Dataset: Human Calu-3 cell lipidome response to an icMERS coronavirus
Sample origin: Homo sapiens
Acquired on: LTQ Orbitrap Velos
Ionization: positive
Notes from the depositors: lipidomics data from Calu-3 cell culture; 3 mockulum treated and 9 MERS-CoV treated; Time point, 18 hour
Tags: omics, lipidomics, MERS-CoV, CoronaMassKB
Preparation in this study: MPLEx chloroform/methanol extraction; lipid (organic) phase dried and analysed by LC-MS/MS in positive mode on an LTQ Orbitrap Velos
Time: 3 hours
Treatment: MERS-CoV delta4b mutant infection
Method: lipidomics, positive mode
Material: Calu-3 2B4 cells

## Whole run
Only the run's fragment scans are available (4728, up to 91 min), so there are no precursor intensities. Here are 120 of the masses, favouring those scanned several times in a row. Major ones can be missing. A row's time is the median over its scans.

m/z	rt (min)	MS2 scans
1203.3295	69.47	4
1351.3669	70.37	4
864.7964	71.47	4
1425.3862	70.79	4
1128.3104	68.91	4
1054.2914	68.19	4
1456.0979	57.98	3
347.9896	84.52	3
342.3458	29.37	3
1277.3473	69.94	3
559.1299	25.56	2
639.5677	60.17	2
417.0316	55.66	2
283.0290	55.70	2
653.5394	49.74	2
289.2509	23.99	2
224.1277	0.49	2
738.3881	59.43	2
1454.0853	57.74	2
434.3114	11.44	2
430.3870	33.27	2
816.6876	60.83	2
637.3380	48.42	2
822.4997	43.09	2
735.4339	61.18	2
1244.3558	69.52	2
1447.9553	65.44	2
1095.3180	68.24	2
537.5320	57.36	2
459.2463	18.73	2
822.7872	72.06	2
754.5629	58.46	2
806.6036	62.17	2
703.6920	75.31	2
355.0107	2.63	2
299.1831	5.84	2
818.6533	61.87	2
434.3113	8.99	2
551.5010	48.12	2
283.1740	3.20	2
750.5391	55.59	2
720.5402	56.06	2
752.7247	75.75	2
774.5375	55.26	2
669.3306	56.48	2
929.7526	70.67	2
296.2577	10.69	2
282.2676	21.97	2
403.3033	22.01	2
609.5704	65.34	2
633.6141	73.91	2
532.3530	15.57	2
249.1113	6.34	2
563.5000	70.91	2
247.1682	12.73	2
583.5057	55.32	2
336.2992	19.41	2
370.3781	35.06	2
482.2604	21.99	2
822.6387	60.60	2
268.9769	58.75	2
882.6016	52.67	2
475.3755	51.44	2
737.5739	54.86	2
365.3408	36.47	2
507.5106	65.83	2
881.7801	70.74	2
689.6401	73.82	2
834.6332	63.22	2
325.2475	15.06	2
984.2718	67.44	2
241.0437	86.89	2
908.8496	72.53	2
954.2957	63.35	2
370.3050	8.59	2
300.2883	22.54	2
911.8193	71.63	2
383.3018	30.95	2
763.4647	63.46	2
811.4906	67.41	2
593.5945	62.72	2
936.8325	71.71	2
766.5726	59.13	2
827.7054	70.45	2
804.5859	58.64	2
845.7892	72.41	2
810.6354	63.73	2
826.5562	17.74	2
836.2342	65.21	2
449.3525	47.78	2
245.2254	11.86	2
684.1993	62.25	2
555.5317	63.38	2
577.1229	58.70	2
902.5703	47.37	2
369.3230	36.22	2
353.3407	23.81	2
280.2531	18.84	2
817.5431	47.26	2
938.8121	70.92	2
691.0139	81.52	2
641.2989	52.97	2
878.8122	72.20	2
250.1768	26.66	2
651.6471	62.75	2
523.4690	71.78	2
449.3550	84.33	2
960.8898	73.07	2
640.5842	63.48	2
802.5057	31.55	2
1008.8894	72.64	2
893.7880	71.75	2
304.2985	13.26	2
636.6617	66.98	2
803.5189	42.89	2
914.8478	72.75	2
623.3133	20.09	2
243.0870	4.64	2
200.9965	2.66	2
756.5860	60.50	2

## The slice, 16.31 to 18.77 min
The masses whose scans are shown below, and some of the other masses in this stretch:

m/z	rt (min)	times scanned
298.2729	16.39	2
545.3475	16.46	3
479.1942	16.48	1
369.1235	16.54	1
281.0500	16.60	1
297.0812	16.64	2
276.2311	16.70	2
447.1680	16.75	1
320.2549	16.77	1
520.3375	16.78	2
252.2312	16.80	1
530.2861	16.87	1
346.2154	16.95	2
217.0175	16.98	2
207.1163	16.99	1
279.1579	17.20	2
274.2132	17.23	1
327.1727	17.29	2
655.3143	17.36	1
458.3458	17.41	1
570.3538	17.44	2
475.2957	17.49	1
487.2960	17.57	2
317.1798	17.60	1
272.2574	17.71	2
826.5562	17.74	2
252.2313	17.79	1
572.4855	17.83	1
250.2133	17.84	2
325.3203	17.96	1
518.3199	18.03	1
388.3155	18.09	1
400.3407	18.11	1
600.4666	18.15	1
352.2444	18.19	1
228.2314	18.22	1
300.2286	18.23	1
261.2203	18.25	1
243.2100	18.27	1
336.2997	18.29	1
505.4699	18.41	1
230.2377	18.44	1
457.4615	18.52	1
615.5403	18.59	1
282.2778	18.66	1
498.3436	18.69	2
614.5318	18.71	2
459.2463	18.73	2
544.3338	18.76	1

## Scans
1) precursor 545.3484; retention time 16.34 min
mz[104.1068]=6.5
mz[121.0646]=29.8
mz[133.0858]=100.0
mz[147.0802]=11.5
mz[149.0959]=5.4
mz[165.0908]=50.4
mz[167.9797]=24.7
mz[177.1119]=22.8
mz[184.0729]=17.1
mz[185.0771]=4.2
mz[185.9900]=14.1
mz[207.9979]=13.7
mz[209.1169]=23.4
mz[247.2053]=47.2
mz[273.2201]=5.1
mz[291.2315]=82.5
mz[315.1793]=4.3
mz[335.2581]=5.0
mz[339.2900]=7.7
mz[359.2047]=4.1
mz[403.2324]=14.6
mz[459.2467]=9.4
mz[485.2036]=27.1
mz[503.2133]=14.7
Small ions: 149.0959 C10H13O+, 133.0858 C6H13O3+, 121.0646 C8H9O+, 104.1068 C5H14NO+. Often a marker: 133.0858 (polyethylene glycol unit); isomers are possible. Formula: undetermined. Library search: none.

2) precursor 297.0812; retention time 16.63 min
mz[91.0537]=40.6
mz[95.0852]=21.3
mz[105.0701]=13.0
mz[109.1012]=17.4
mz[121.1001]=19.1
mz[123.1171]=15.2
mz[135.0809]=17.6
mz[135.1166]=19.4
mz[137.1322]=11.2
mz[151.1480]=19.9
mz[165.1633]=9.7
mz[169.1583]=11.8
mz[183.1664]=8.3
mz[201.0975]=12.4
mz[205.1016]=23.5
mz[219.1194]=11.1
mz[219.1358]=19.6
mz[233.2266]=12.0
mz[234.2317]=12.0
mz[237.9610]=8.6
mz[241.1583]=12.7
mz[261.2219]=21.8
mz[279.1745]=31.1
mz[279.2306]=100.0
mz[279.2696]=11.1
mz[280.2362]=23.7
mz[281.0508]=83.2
Small ions: 135.0809 C9H11O+, 123.1171 C9H15+, 105.0701 C8H9+, 95.0852 C7H11+, 91.0537 C7H7+. Often a marker: 91.0537 (benzyl or tropylium); isomers are possible. Formula: undetermined. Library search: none.

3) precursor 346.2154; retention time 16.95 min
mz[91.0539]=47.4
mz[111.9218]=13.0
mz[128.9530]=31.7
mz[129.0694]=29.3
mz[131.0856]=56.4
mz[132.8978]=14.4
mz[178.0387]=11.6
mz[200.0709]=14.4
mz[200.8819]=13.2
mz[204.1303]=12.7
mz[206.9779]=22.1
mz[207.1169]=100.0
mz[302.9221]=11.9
Ion formula probably C24H28NO+. This scan alone may not settle the call.
Assigned peaks:
  207.1169 C16H15+ (C8H13NO lost)
  131.0856 C10H11+
  129.0694 C10H9+
  91.0539 C7H7+

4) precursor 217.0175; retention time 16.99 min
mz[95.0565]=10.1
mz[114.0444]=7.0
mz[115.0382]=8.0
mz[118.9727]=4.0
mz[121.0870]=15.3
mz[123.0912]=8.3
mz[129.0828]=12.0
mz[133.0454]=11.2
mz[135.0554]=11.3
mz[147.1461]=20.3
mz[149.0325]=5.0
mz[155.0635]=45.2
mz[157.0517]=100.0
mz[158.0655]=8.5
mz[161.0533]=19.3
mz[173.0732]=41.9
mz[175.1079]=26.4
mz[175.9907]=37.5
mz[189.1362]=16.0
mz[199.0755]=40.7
Small ions: 115.0382 C5H7O3+. Formula: undetermined. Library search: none.

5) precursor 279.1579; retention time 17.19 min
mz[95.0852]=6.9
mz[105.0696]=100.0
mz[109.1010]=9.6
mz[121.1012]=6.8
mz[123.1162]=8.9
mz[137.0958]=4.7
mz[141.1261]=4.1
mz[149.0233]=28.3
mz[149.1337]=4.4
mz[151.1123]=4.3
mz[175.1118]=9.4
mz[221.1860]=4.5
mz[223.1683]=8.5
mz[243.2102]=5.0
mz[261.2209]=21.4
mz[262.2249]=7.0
Ion formula probably C16H23O4+.
Assigned peaks:
  223.1683 C14H23O2+ (C2O2 lost)
  175.1118 C12H15O+ (C4H8O3 lost)
  151.1123 C10H15O+ (C6H8O3 lost)
  149.0233 C8H5O3+ (C8H18O lost)
  137.0958 C9H13O+ (C7H10O3 lost)
  123.1162 C9H15+ (C7H8O4 lost)
  121.1012 C9H13+ (C7H10O4 lost)
  109.1010 C8H13+ (C8H10O4 lost)
  105.0696 C8H9+ (C8H14O4 lost)
  95.0852 C7H11+ (C9H12O4 lost)

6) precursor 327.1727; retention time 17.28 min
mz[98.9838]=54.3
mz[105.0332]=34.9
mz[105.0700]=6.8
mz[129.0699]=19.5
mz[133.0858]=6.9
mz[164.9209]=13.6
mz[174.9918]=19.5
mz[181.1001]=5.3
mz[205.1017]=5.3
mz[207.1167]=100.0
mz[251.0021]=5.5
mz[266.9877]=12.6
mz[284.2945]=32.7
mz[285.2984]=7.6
Ion formula probably C24H23O+.
Assigned peaks:
  207.1167 C16H15+ (C8H8O lost)
  205.1017 C16H13+ (C8H10O lost)
  181.1001 C14H13+ (C10H10O lost)
  129.0699 C10H9+ (C14H14O lost)
  105.0700 C8H9+
  105.0332 C7H5O+
Possible structures for C24H22O [M+H]+ (probability):
  O=C(CC(CC=Cc1ccccc1)c1ccccc1)c1ccccc1 (in silico), p=0.15
  none of these, p=0.85

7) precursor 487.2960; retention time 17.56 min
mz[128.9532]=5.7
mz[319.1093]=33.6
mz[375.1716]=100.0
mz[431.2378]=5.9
C29H44O4P+; most likely C29H43O4P as [M+H]+. No structure assigned. This scan alone may not settle the call.
Assigned peaks:
  375.1716 C21H28O4P+ (C8H16 lost)
  319.1093 C17H20O4P+ (C12H24 lost)
Possible structures for C29H43O4P [M+H]+ (probability):
  CC(C)(C)c1cc2c(c(C(C)(C)C)c1)OP(=O)(O)Oc1c(cc(C(C)(C)C)cc1C(C)(C)C)C2, p=0.33
  none of these, p=0.67

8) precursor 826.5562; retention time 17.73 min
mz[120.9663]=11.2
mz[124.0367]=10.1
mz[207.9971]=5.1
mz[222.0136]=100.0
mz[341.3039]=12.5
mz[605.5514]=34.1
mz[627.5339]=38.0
Ion formula probably C43H82NNaO10P+.
Assigned peaks:
  605.5514 C39H73O4+
  341.3039 C21H41O3+
  222.0136 C4H10NNaO6P+
  207.9971 C3H8NNaO6P+
  124.0367 C4H7NNaO2+
Possible structures for C43H82NO10P [M+Na]+ (probability):
  CCCCCCCCC=CCCCCCCCC(=O)OC(COC(=O)CCCCCCCCCCCCCCCCC)COP(=O)(O)OCCNCC(=O)O, p=0.07
  PT(18:0/18:1(9Z)), CCCCCCCCC=CCCCCCCCC(=O)OC(COC(=O)CCCCCCCCCCCCCCCCC)COP(=O)(O)OC(C)C(N)C(=O)O, p=0.06
  none of these, p=0.87

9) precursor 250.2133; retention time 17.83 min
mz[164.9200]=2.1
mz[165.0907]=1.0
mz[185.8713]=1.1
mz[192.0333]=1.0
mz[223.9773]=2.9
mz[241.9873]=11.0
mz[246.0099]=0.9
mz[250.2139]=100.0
Ion formula probably C14H29NNaO+. Another ion of the same compound would help confirm this.

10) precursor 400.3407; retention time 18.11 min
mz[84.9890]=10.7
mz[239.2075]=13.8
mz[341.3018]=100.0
Ion formula probably C23H46NO4+. This scan alone may not settle the call.

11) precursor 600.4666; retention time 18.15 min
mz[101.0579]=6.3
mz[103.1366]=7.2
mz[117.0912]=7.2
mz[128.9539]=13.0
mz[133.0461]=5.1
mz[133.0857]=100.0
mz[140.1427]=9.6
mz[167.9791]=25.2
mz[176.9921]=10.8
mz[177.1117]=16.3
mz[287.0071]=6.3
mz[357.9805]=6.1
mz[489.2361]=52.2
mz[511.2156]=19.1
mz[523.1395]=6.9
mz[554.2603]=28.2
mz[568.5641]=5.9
Ion formula probably C30H66NO10+. This scan alone may not settle the call.

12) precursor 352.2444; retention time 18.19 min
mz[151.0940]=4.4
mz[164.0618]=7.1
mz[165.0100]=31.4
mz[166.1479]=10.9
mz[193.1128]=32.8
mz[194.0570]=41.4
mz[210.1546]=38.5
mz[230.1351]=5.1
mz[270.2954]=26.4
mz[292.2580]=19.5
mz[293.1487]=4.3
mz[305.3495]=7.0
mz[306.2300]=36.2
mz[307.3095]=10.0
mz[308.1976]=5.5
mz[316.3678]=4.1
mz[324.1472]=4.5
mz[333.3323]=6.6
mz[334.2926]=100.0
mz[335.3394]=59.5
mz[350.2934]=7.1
Ion formula probably C18H35NNaO4+. This scan alone may not settle the call. Much of the strong signal is not assigned to this ion.

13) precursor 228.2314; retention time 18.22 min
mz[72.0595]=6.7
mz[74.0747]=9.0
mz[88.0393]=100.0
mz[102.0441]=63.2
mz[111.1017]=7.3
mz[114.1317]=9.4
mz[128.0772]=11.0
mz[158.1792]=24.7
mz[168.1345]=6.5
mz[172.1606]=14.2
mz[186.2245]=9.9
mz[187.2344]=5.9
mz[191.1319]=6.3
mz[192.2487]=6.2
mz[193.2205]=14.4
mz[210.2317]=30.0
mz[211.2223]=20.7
Ion formula probably C14H30NO+. This scan alone may not settle the call. Much of the strong signal is not assigned to this ion.

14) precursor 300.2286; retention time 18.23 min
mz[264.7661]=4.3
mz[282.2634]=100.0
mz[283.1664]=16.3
The ion is C18H31NNaO+. Another ion of the same compound would help confirm this. Much of the strong signal is not assigned to this ion.

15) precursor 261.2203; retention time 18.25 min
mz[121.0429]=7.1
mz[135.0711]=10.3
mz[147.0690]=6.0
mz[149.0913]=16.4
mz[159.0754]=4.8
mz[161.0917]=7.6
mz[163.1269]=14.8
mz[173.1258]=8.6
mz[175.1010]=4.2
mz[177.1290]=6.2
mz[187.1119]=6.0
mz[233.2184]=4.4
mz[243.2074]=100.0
Ion formula probably C18H29O+. This scan alone may not settle the call.

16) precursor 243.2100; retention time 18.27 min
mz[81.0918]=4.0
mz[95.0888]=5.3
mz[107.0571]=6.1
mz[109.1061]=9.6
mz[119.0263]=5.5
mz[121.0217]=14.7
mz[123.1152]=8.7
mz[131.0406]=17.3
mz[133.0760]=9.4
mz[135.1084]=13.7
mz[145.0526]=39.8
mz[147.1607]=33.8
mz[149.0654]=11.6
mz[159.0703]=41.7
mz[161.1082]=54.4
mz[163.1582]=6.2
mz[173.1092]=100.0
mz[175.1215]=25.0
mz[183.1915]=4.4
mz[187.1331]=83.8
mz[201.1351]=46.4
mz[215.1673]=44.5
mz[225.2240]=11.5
Formula: undetermined. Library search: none.

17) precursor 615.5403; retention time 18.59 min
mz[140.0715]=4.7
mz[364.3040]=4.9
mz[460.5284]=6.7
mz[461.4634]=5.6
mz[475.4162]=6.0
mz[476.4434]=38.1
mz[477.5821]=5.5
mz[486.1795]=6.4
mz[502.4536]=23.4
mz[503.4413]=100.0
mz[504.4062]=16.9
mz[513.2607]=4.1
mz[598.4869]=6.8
Likely inorganic or metal-containing ion. This scan alone may not settle the call.

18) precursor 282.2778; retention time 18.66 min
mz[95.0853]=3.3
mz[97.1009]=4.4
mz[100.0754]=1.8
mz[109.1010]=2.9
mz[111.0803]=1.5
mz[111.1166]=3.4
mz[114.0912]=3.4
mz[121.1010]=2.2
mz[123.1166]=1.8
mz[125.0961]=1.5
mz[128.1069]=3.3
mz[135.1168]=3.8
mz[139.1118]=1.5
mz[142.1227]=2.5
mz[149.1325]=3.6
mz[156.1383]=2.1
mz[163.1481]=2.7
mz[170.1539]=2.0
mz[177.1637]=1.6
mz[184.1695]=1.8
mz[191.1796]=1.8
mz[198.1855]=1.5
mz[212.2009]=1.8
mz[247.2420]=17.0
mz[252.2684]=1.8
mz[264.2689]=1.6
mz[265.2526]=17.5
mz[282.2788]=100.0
A weak lead: FA 18:1 amide, C18H35NO, [M+H]+.
Assigned peaks:
  282.2788 precursor
  265.2526 C18H33O+ (NH3 lost)
  264.2689 C18H34N+ (H2O lost)
  252.2684 C17H34N+ (CH2O lost)
  247.2420 C18H31+ (H2O + NH3 lost)
  212.2009 C13H26NO+ (C5H10 lost)
  198.1855 C12H24NO+ (C6H12 lost)
  184.1695 C11H22NO+ (C7H14 lost)
  170.1539 C10H20NO+ (C8H16 lost)
  156.1383 C9H18NO+ (C9H18 lost)
  149.1325 C11H17+
  142.1227 C8H16NO+ (C10H20 lost)
  139.1118 C9H15O+ (C9H21N lost)
  135.1168 C10H15+
  128.1069 C7H14NO+ (C11H22 lost)
  125.0961 C8H13O+ (C10H23N lost)
  123.1166 C9H15+ (C9H21NO lost)
  121.1010 C9H13+
  114.0912 C6H12NO+ (C12H24 lost)
  111.1166 C8H15+ (C10H21NO lost)
  111.0803 C7H11O+ (C11H25N lost)
  109.1010 C8H13+ (C10H23NO lost)
  100.0754 C5H10NO+ (C13H26 lost)
  97.1009 C7H13+ (C11H23NO lost)
  95.0853 C7H11+ (C11H25NO lost)

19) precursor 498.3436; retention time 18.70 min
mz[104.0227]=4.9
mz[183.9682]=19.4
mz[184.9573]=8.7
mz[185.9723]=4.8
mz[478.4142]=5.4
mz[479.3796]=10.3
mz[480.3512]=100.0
Ion formula probably C24H51NO7P+. What was isolated is the M+2 isotope of that ion.

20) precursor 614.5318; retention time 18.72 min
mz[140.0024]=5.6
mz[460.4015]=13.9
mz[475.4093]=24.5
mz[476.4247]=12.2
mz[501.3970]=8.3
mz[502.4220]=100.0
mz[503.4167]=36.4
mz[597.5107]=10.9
Likely inorganic or metal-containing ion. This scan alone may not settle the call.

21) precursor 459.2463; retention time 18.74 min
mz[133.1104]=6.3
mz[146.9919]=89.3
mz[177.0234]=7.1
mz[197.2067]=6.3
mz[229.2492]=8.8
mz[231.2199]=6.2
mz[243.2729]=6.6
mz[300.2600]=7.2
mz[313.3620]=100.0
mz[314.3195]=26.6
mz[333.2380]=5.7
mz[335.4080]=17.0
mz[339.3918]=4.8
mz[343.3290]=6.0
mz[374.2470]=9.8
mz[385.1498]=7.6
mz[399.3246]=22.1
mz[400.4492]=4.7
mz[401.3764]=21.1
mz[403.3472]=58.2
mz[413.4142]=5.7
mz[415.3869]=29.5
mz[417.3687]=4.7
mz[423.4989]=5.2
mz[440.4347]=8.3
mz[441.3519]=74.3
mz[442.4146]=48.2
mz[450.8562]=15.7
Ion formula probably C21H41NaO7P+. This scan alone may not settle the call.

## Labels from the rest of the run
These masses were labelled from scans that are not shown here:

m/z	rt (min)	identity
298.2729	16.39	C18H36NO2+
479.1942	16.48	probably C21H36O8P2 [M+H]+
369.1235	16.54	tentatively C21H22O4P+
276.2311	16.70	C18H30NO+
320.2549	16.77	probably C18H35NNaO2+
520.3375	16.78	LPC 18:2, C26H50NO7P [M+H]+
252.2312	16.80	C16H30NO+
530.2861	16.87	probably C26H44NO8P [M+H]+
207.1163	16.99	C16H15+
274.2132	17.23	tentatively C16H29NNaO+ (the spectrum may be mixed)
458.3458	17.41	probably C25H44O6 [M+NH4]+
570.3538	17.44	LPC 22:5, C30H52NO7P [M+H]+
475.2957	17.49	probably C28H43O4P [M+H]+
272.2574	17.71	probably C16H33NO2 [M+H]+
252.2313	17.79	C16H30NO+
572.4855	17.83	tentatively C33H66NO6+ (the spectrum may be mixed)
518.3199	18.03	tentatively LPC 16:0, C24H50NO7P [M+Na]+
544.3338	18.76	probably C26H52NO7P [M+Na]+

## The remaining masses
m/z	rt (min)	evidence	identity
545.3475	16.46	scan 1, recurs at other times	no label (perhaps background, or a peak's tail)
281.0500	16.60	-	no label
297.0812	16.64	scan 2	no label
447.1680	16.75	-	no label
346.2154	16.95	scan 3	tentatively C24H28NO+
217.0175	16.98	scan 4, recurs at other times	no label (perhaps background, or a peak's tail)
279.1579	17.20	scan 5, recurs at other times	tentatively C16H23O4+ (perhaps background, or a peak's tail)
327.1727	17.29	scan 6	tentatively C24H23O+
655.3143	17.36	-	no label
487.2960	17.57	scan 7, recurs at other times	probably C29H43O4P [M+H]+ (perhaps background, or a peak's tail)
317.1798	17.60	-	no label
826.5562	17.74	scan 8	tentatively C43H82NNaO10P+
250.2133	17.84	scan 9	tentatively C14H29NNaO+
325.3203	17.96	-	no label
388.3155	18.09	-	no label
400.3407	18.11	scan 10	tentatively C23H46NO4+
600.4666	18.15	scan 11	tentatively C30H66NO10+
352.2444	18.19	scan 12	tentatively C18H35NNaO4+ (the spectrum may be mixed)
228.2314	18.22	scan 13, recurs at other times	tentatively C14H30NO+ (the spectrum may be mixed) (perhaps background, or a peak's tail)
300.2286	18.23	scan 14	probably C18H31NNaO+ (the spectrum may be mixed)
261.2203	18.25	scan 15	tentatively C18H29O+
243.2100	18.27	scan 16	no label
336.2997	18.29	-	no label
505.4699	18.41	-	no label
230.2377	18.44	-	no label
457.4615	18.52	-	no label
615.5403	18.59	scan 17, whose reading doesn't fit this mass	no label
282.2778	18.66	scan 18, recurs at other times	tentatively FA 18:1 amide, C18H35NO [M+H]+, usually a lab contaminant (perhaps background, or a peak's tail)
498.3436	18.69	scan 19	perhaps an isotope peak of C24H51NO7P+
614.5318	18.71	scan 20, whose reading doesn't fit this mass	no label
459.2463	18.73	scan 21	tentatively C21H41NaO7P+